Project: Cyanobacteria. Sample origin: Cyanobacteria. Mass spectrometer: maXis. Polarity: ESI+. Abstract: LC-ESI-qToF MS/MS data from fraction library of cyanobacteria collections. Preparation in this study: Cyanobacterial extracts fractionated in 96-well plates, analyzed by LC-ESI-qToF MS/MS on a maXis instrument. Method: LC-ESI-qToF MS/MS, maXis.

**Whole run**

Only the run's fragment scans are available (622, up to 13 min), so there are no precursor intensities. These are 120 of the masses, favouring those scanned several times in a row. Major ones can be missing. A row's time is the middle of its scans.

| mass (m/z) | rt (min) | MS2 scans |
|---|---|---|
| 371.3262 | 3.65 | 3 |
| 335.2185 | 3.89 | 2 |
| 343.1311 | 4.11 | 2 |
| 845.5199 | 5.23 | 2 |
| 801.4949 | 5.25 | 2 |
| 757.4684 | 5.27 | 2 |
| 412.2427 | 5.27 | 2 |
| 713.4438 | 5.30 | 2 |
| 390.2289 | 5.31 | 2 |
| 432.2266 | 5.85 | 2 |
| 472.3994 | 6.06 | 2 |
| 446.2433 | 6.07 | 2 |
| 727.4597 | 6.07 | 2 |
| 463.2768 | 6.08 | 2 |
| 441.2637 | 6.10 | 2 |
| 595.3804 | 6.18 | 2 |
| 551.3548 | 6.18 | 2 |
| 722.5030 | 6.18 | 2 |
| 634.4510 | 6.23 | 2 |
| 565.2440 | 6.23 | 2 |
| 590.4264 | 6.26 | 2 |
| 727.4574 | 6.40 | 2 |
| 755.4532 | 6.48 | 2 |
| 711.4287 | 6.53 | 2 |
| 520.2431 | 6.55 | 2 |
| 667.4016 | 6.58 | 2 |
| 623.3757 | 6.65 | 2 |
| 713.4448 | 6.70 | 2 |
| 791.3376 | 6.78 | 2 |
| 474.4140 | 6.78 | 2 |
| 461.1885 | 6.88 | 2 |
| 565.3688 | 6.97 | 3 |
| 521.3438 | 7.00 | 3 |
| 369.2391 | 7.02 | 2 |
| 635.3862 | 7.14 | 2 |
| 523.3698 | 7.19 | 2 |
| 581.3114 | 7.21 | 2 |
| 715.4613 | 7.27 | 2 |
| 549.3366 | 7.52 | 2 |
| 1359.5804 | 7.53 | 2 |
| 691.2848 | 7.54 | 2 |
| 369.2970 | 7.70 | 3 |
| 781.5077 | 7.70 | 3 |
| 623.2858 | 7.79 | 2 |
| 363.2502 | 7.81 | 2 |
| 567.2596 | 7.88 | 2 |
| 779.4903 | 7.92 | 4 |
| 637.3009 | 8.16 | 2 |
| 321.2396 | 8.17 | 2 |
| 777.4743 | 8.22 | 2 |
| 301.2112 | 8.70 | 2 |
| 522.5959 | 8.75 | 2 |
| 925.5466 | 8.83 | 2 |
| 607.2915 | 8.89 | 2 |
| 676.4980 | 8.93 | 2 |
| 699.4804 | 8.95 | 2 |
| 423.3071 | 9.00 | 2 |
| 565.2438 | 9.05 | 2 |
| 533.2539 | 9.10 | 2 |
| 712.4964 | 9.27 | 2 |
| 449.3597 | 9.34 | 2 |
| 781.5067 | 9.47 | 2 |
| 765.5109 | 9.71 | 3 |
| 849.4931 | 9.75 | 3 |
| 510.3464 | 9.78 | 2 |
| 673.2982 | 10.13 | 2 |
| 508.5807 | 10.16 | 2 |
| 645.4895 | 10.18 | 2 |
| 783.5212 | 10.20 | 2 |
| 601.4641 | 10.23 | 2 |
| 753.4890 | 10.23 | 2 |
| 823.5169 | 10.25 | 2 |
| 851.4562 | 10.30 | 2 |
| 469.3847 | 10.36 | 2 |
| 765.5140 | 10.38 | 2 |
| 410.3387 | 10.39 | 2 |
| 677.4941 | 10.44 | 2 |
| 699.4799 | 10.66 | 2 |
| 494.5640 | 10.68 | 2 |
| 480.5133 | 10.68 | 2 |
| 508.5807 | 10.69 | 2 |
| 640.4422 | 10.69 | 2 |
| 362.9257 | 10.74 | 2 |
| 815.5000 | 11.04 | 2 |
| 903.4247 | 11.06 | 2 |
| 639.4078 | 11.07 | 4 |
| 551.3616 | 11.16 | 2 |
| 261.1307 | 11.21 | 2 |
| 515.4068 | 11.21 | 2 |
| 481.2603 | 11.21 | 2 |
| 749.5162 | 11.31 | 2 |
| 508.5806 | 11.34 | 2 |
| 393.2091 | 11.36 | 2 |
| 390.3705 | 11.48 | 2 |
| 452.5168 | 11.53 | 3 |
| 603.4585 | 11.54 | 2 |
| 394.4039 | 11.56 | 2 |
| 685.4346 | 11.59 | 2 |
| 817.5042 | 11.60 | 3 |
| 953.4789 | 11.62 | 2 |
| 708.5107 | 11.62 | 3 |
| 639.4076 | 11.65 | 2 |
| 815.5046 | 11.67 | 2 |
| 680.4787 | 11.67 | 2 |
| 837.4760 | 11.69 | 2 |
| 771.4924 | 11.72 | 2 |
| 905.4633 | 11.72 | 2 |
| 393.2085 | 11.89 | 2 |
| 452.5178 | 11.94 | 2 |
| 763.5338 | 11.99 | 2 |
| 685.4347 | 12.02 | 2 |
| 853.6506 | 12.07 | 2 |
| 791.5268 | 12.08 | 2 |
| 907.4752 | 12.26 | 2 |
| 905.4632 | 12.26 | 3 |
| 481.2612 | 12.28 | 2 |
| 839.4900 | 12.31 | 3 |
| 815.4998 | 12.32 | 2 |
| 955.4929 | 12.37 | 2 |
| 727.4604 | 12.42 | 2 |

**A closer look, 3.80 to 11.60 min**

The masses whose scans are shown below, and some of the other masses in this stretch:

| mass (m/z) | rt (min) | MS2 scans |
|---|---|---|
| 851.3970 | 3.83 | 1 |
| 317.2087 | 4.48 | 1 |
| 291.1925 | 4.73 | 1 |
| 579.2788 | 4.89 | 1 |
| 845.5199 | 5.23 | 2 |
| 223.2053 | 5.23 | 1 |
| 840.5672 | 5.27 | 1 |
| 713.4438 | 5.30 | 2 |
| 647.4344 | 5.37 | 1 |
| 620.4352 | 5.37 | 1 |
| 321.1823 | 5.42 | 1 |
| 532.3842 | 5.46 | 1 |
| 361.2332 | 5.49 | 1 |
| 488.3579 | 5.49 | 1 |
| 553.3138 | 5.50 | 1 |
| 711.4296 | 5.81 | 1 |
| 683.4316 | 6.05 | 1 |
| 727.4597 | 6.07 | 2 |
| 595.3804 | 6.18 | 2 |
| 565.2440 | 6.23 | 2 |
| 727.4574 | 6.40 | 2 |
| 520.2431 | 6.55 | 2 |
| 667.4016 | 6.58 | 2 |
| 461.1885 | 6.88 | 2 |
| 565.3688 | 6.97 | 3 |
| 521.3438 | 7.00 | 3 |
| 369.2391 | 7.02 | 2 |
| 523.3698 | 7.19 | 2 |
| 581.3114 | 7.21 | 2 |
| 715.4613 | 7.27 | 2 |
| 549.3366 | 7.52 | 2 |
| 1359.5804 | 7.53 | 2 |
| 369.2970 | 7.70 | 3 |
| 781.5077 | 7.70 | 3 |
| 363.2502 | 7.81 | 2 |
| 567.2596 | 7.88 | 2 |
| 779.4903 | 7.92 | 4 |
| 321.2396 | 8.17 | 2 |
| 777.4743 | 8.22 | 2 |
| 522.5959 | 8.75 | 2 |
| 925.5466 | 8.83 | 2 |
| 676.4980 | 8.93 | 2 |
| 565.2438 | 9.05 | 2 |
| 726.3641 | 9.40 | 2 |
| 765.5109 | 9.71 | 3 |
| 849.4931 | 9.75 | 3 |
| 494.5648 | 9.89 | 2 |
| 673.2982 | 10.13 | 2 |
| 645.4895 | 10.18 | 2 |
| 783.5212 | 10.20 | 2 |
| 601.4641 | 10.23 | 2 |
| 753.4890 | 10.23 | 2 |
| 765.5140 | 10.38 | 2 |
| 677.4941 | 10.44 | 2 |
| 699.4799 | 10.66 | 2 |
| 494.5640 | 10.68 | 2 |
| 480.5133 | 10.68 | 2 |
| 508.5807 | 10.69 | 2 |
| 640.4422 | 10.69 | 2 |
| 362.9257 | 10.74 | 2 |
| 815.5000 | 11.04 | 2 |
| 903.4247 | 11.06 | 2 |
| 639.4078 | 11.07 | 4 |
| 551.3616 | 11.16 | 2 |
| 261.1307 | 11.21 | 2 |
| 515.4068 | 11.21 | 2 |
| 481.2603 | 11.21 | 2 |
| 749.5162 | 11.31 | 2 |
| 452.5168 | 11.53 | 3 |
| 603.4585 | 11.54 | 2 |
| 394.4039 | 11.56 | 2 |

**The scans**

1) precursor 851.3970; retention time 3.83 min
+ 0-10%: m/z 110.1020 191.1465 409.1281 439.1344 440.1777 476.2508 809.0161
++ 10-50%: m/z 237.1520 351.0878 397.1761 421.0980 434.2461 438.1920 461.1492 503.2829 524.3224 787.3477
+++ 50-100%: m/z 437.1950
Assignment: Ion formula probably C48H60NaO12+. A better scan would help confirm this.

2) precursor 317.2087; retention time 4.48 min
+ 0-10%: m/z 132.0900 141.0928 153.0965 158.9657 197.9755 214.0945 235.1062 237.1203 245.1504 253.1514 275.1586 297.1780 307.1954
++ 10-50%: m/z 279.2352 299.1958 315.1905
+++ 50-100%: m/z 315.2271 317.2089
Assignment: Ion formula probably C20H29O3+. A better scan would help confirm this.

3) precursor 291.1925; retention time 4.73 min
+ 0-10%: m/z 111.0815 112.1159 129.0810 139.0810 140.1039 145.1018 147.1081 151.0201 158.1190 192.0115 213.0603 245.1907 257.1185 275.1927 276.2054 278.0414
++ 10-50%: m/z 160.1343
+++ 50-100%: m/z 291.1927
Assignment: Ion formula probably C16H28NaO3+. Another ion of the same compound would help confirm this.

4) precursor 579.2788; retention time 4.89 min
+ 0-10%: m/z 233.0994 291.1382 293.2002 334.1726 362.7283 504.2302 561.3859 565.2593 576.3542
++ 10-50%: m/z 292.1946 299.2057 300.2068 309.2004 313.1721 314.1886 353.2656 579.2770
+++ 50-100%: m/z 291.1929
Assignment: Tentatively the lipid SQMG 16:0 (C25H48O11S, [M+Na]+). A better scan would help confirm this.
Fragment ions:
- 299.2057 C17H31O2S+
- 309.2004 C16H30NaO4+
- 565.2593 C24H46NaO11S+ (CH2 lost)
- 579.2770 C25H48NaO11S+ precursor

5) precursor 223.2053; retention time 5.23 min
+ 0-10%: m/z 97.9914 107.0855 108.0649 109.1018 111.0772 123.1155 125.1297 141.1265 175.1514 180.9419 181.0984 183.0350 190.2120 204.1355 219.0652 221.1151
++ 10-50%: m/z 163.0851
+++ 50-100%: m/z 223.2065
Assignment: Ion formula probably C15H27O+.

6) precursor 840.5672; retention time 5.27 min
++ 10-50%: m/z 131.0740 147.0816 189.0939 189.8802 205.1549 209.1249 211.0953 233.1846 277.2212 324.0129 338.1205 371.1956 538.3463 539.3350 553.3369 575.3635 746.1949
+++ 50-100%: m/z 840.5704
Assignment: Ion formula probably C42H82NO15+. The call may need more than this one scan.
Fragment ions:
- 147.0816 C10H11O+
- 211.0953 C11H15O4+
- 575.3635 C26H55O13+
- 840.5704 C42H82NO15+ precursor

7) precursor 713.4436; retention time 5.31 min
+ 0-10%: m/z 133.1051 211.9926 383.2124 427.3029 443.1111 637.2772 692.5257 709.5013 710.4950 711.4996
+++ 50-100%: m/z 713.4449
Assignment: Ion formula probably C36H66NaO12+. Another ion of the same compound would help confirm this.

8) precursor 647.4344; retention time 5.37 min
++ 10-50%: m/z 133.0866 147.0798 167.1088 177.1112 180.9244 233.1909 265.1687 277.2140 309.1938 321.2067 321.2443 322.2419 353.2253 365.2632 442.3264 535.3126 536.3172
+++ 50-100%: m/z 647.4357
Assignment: Ion formula probably C34H63O11+.
Fragment ions:
- 133.0866 C6H13O3+
- 147.0798 C10H11O+
- 177.1112 C8H17O4+
- 233.1909 C16H25O+
- 277.2140 C18H29O2+
- 309.1938 C14H29O7+
- 321.2067 C19H29O4+
- 321.2443 C20H33O3+
- 353.2253 C27H29+
- 535.3126 C26H47O11+
- 647.4357 C34H63O11+ precursor
Candidates for C34H62O11 [M+H]+, with the chance of each:
- Oxtoxynol-10, CC(C)(C)CC(C)(C)c1ccc(OCCOCCOCCOCCOCCOCCOCCOCCOCCOCCO)cc1, p=0.15
- CC(C)(C)c1ccc(OCCOCCOCCOCCOCCOCCOCCOCCOCCOCCO)c(C(C)(C)C)c1, p=0.12
- CCCCCCCCc1ccccc1OCCOCCOCCOCCOCCOCCOCCOCCOCCOCCO, p=0.04
- CCCCCC(C)(C)c1ccc(OCCOCCOCCOCCOCCOCCOCCOCCOCCOCCO)cc1, p=0.04
- CCCCCCCCc1ccc(OCCOCCOCCOCCOCCOCCOCCOCCOCCOCCO)cc1, p=0.04
- none of these, p=0.61

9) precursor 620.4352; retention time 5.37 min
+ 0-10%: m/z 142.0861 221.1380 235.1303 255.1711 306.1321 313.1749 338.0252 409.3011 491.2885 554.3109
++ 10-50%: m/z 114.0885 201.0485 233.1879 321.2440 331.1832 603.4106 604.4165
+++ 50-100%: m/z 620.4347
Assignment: The ion is C32H62NO10+. A better scan would help confirm this.
Fragment ions:
- 221.1380 C10H21O5+
- 233.1879 C16H25O+
- 235.1303 C14H19O3+
- 255.1711 C18H23O+
- 306.1321 C16H20NO5+
- 321.2440 C20H33O3+
- 491.2885 C24H43O10+
- 603.4106 C32H59O10+ (NH3 lost)
- 620.4347 C32H62NO10+ precursor

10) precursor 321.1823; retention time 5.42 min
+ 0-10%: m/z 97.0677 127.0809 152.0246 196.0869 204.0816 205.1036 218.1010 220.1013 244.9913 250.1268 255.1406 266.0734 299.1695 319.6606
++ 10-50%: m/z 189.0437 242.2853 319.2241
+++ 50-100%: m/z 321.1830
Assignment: Ion formula probably C20H26NaO2+. Another ion of the same compound would help confirm this.

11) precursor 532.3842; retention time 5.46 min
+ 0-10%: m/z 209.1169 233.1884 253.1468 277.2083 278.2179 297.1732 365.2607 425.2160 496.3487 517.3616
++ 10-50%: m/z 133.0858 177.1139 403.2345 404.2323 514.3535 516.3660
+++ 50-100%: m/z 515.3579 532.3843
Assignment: Tentatively CC(C)(C)CC(C)(C)c1ccc(OCCOCCOCCOCCOCCOCCOCCO)cc1 (C28H50O8, [M+NH4]+). Likely class: Benzene and substituted derivatives. A better scan would help confirm this.
Fragment ions:
- 209.1169 C12H17O3+
- 233.1884 C16H25O+
- 403.2345 C20H35O8+
- 404.2323 C19H34NO8+
- 515.3579 C28H51O8+ (NH3 lost)
- 532.3843 C28H54NO8+ precursor
Candidates for C28H50O8 [M+NH4]+, with the chance of each:
- CC(C)(C)CC(C)(C)c1ccc(OCCOCCOCCOCCOCCOCCOCCO)cc1, p=0.67
- CCCCCC(C)(C)c1ccc(OCCOCCOCCOCCOCCOCCOCCO)cc1, p=0.03
- none of these, p=0.30

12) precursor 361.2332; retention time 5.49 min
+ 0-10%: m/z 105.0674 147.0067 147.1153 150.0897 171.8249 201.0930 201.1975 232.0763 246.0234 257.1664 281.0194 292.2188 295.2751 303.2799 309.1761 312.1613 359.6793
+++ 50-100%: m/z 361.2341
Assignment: Ion formula probably C20H34NaO4+. Another ion of the same compound would help confirm this.

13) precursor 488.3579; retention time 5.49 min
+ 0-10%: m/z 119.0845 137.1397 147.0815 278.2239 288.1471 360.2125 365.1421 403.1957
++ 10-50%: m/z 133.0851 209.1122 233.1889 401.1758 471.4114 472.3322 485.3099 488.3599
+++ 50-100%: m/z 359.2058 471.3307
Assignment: Tentatively CC(C)(C)CC(C)(C)c1ccc(OCCOCCOCCOCCOCCOCCO)cc1 (C26H46O7, [M+NH4]+). Likely class: Benzene and substituted derivatives. A better scan would help confirm this.
Fragment ions:
- 119.0845 C9H11+
- 147.0815 C10H11O+
- 233.1889 C16H25O+
- 288.1471 C13H22NO6+
- 359.2058 C18H31O7+
- 471.3307 C26H47O7+ (NH3 lost)
- 488.3599 C26H50NO7+ precursor
Candidates for C26H46O7 [M+NH4]+, with the chance of each:
- CC(C)(C)CC(C)(C)c1ccc(OCCOCCOCCOCCOCCOCCO)cc1, p=0.70
- none of these, p=0.30

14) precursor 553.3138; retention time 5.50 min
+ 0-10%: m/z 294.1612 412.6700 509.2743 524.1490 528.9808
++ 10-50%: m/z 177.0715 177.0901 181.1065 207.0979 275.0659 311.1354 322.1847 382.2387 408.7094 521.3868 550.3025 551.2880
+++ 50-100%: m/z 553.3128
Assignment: Comes out with scan 11, and the two masses fit one molecule, C28H50O8, as [M+NH4]+ there and [M+K]+ here. That would make the ion C28H50KO8+.

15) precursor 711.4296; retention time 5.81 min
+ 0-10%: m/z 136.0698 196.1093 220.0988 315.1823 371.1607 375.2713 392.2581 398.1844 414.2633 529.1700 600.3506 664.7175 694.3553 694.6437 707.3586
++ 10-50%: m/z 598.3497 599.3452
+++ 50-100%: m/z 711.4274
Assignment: C37H60N4NaO8+; most likely C37H60N4O8 as [M+Na]+. No structure assigned. A better scan would help confirm this.
Fragment ions:
- 136.0698 C3H10N3O3+
- 711.4274 C37H60N4NaO8+ precursor
Candidates for C37H60N4O8 [M+Na]+, with the chance of each:
- Veraguamide C, C#CCCCC1OC(=O)C(C(C)C)N(C)C(=O)C2CCCN2C(=O)C(C(C)CC)OC(=O)C(C(C)C)N(C)C(=O)C(C(C)C)NC(=O)C1C, p=0.27
- none of these, p=0.73

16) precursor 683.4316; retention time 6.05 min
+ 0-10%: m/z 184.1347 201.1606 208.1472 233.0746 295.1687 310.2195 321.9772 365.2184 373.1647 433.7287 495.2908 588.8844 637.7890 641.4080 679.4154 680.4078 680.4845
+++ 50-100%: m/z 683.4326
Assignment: Ion formula probably C35H64NaO11+. Another ion of the same compound would help confirm this.

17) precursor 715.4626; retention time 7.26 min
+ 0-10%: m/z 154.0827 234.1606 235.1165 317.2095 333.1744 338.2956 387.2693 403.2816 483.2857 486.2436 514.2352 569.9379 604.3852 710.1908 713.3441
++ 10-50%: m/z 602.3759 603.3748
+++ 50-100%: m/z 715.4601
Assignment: C37H64N4NaO8+; most likely C37H64N4O8 as [M+Na]+. No structure assigned. A better scan would help confirm this.
Fragment ions:
- 234.1606 C13H20N3O+
- 486.2436 C25H37NNaO7+
- 514.2352 C26H37NNaO8+
- 715.4601 C37H64N4NaO8+ precursor
Candidates for C37H64N4O8 [M+Na]+, with the chance of each:
- CCCCCCC1OC(=O)C(C(C)C)N(C)C(=O)C2CCCN2C(=O)C(C(C)C)OC(=O)C(C(C)C)N(C)C(=O)C(C(C)C)NC(=O)C1C (in silico), p=0.04
- Veraguamide I, (rel)-, CCCCCC1OC(=O)C(C(C)C)N(C)C(=O)C2CCCN2C(=O)C(C(C)CC)OC(=O)C(C(C)C)N(C)C(=O)C(C(C)C)N=C(O)C1C, p=0.04
- CCCCCC1OC(=O)C(C(C)C)N(C)C(=O)C2CCCN2C(=O)C(C(C)C)OC(=O)C(C(C)CC)N(C)C(=O)C(C(C)C)NC(=O)C1C (in silico), p=0.03
- none of these, p=0.89

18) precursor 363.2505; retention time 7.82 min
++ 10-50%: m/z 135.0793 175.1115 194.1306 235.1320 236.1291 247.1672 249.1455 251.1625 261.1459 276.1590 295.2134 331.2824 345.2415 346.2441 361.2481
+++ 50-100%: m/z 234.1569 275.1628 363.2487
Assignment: C20H36NaO4+; most likely C20H36O4 as [M+Na]+. No structure assigned. A better scan would help confirm this.
Fragment ions:
- 175.1115 C12H15O+
- 235.1320 C12H20NaO3+
- 247.1672 C14H24NaO2+
- 249.1455 C13H22NaO3+
- 261.1459 C14H22NaO3+
- 275.1628 C15H24NaO3+ (C5H12O lost)
- 345.2415 C20H34NaO3+ (H2O lost)
- 363.2487 C20H36NaO4+ precursor

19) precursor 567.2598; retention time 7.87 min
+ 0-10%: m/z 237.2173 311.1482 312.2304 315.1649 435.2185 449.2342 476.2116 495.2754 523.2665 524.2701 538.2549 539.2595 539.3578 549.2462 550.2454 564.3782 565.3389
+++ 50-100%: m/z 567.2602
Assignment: C33H35N4O5+; most likely C33H34N4O5 as [M+H]+. No structure assigned. Likely class: Tetrapyrroles and derivatives. A better scan would help confirm this.
Fragment ions:
- 311.1482 C17H19N4O2+
- 315.1649 C13H23N4O5+
- 435.2185 C28H27N4O+
- 495.2754 C31H35N4O2+ (C2O3 lost)
- 523.2665 C32H35N4O3+ (CO2 lost)
- 539.2595 C32H35N4O4+ (CO lost)
- 549.2462 C33H33N4O4+ (H2O lost)
- 567.2602 C33H35N4O5+ precursor

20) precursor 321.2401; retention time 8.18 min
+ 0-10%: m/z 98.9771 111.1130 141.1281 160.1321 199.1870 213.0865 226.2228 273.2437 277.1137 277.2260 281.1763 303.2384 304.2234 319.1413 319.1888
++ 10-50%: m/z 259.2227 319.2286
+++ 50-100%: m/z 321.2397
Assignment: Ion formula probably C20H33O3+. A better scan would help confirm this.

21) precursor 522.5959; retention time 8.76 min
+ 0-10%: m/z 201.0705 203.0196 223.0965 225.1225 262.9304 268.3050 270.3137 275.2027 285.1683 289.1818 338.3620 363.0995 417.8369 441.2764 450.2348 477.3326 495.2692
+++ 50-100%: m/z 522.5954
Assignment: Ion formula probably C36H76N+.

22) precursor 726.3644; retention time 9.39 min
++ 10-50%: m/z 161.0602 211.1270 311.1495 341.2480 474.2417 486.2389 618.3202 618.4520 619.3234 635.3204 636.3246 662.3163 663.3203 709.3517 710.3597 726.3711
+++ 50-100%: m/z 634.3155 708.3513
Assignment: Ion formula probably C43H52NO9+.
Fragment ions:
- 161.0602 C10H9O2+
- 311.1495 C16H23O6+
- 341.2480 C23H33O2+
- 474.2417 C33H32NO2+
- 486.2389 C34H32NO2+
- 618.3202 C40H44NO5+
- 634.3155 C40H44NO6+ (C3H8O3 lost)
- 635.3204 C37H47O9+ (C6H5N lost)
- 636.3246 C40H46NO6+ (C3H6O3 lost)
- 662.3163 C41H44NO7+
- 708.3513 C43H50NO8+ (H2O lost)
- 726.3711 C43H52NO9+ precursor

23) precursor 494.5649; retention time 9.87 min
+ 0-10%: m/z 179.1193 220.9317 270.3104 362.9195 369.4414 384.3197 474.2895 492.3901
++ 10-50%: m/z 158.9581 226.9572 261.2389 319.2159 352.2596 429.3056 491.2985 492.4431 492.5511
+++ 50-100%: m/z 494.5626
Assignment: Ion formula probably C34H72N+.

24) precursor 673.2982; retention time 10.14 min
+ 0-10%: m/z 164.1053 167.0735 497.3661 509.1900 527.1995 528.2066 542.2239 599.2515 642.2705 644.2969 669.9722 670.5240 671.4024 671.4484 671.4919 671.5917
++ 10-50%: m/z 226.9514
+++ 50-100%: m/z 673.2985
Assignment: Ion formula probably C38H42N4NaO6+. A better scan would help confirm this.

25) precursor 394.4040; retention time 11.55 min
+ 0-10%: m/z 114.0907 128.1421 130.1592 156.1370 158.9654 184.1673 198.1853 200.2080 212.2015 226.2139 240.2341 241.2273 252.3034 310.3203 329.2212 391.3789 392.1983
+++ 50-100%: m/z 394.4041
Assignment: Ion formula probably C26H52NO+.

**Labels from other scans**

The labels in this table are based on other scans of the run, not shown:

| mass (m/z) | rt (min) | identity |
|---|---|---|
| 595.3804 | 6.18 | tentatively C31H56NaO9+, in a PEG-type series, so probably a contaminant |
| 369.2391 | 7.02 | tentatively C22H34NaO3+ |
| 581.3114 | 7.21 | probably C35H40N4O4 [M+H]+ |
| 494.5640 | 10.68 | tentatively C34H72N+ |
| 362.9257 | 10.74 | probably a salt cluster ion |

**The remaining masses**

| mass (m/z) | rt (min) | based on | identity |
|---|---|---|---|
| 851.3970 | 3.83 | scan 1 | tentatively C48H60NaO12+ |
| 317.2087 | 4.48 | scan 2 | tentatively C20H29O3+ |
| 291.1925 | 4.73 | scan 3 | tentatively C16H28NaO3+ |
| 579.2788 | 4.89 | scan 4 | tentatively SQMG 16:0, C25H48O11S [M+Na]+ |
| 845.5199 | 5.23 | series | likely an ethoxylated polymer, in a series with steps of C2H4O |
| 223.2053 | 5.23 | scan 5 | tentatively C15H27O+ |
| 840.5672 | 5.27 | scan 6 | tentatively C42H82NO15+ |
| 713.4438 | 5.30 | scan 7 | tentatively C36H66NaO12+, in a PEG-type series, so probably a contaminant |
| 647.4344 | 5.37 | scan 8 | tentatively C34H63O11+ |
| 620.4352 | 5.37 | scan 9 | probably C32H62NO10+ |
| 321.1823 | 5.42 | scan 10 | tentatively C20H26NaO2+ |
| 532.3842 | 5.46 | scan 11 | tentatively CC(C)(C)CC(C)(C)c1ccc(OCCOCCOCCOCCOCCOCCOCCO)cc1, C28H50O8 [M+NH4]+, usually a lab contaminant |
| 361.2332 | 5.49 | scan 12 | tentatively C20H34NaO4+ |
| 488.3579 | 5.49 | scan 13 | tentatively CC(C)(C)CC(C)(C)c1ccc(OCCOCCOCCOCCOCCOCCO)cc1, C26H46O7 [M+NH4]+, usually a lab contaminant |
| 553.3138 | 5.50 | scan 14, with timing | probably [M+K]+ of the molecule that gives 532.3842 (C28H50O8), usually a lab contaminant |
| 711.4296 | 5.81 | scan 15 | probably C37H60N4O8 [M+Na]+ |
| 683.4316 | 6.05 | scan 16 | tentatively C35H64NaO11+, in a PEG-type series, so probably a contaminant |
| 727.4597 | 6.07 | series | likely an ethoxylated polymer, in a series with steps of C2H4O |
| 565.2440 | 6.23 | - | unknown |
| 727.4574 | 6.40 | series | likely an ethoxylated polymer, in a series with steps of C2H4O |
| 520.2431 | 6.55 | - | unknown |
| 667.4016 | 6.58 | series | likely an ethoxylated polymer, in a series with steps of C2H4O |
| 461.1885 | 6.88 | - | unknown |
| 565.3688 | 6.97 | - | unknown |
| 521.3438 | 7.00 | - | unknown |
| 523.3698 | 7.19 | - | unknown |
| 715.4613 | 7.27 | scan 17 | probably C37H64N4O8 [M+Na]+ |
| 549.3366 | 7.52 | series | likely an ethoxylated polymer, in a series with steps of C2H4O |
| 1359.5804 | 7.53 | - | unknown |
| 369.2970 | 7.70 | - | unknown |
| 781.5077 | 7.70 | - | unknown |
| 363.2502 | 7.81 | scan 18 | probably C20H36O4 [M+Na]+ |
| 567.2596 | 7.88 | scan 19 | probably C33H34N4O5 [M+H]+ |
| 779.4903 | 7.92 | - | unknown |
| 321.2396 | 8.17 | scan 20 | tentatively C20H33O3+ |
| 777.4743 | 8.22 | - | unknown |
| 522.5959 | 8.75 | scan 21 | tentatively C36H76N+ |
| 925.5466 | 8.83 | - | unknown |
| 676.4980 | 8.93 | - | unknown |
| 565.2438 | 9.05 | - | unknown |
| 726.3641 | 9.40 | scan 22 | tentatively C43H52NO9+ |
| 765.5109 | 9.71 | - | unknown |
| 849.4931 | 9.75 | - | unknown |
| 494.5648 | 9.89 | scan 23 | tentatively C34H72N+ |
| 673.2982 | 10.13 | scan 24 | tentatively C38H42N4NaO6+ |
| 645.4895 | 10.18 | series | likely an ethoxylated polymer, in a series with steps of C2H4O |
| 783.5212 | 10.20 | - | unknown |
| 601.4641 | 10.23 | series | likely an ethoxylated polymer, in a series with steps of C2H4O |
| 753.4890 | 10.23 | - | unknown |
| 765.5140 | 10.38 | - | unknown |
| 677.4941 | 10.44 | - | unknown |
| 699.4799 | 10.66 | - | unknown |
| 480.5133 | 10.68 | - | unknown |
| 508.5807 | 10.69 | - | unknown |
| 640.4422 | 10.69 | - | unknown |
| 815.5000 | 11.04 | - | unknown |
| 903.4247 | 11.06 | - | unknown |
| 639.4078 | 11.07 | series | likely an ethoxylated polymer, in a series with steps of C2H4O |
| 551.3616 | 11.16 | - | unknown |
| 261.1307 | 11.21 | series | likely an ethoxylated polymer, in a series with steps of C2H4O |
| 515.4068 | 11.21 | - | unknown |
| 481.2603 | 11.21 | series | likely an ethoxylated polymer, in a series with steps of C2H4O |
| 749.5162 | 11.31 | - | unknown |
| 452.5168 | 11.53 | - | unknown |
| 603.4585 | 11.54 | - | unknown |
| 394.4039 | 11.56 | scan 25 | tentatively C26H52NO+ |

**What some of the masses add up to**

- At 5.46 min, 2 masses probably come from one molecule, tentatively CC(C)(C)CC(C)(C)c1ccc(OCCOCCOCCOCCOCCOCCOCCO)cc1 (C28H50O8), usually a lab contaminant: 532.3842 [M+NH4]+ and 553.3138 [M+K]+.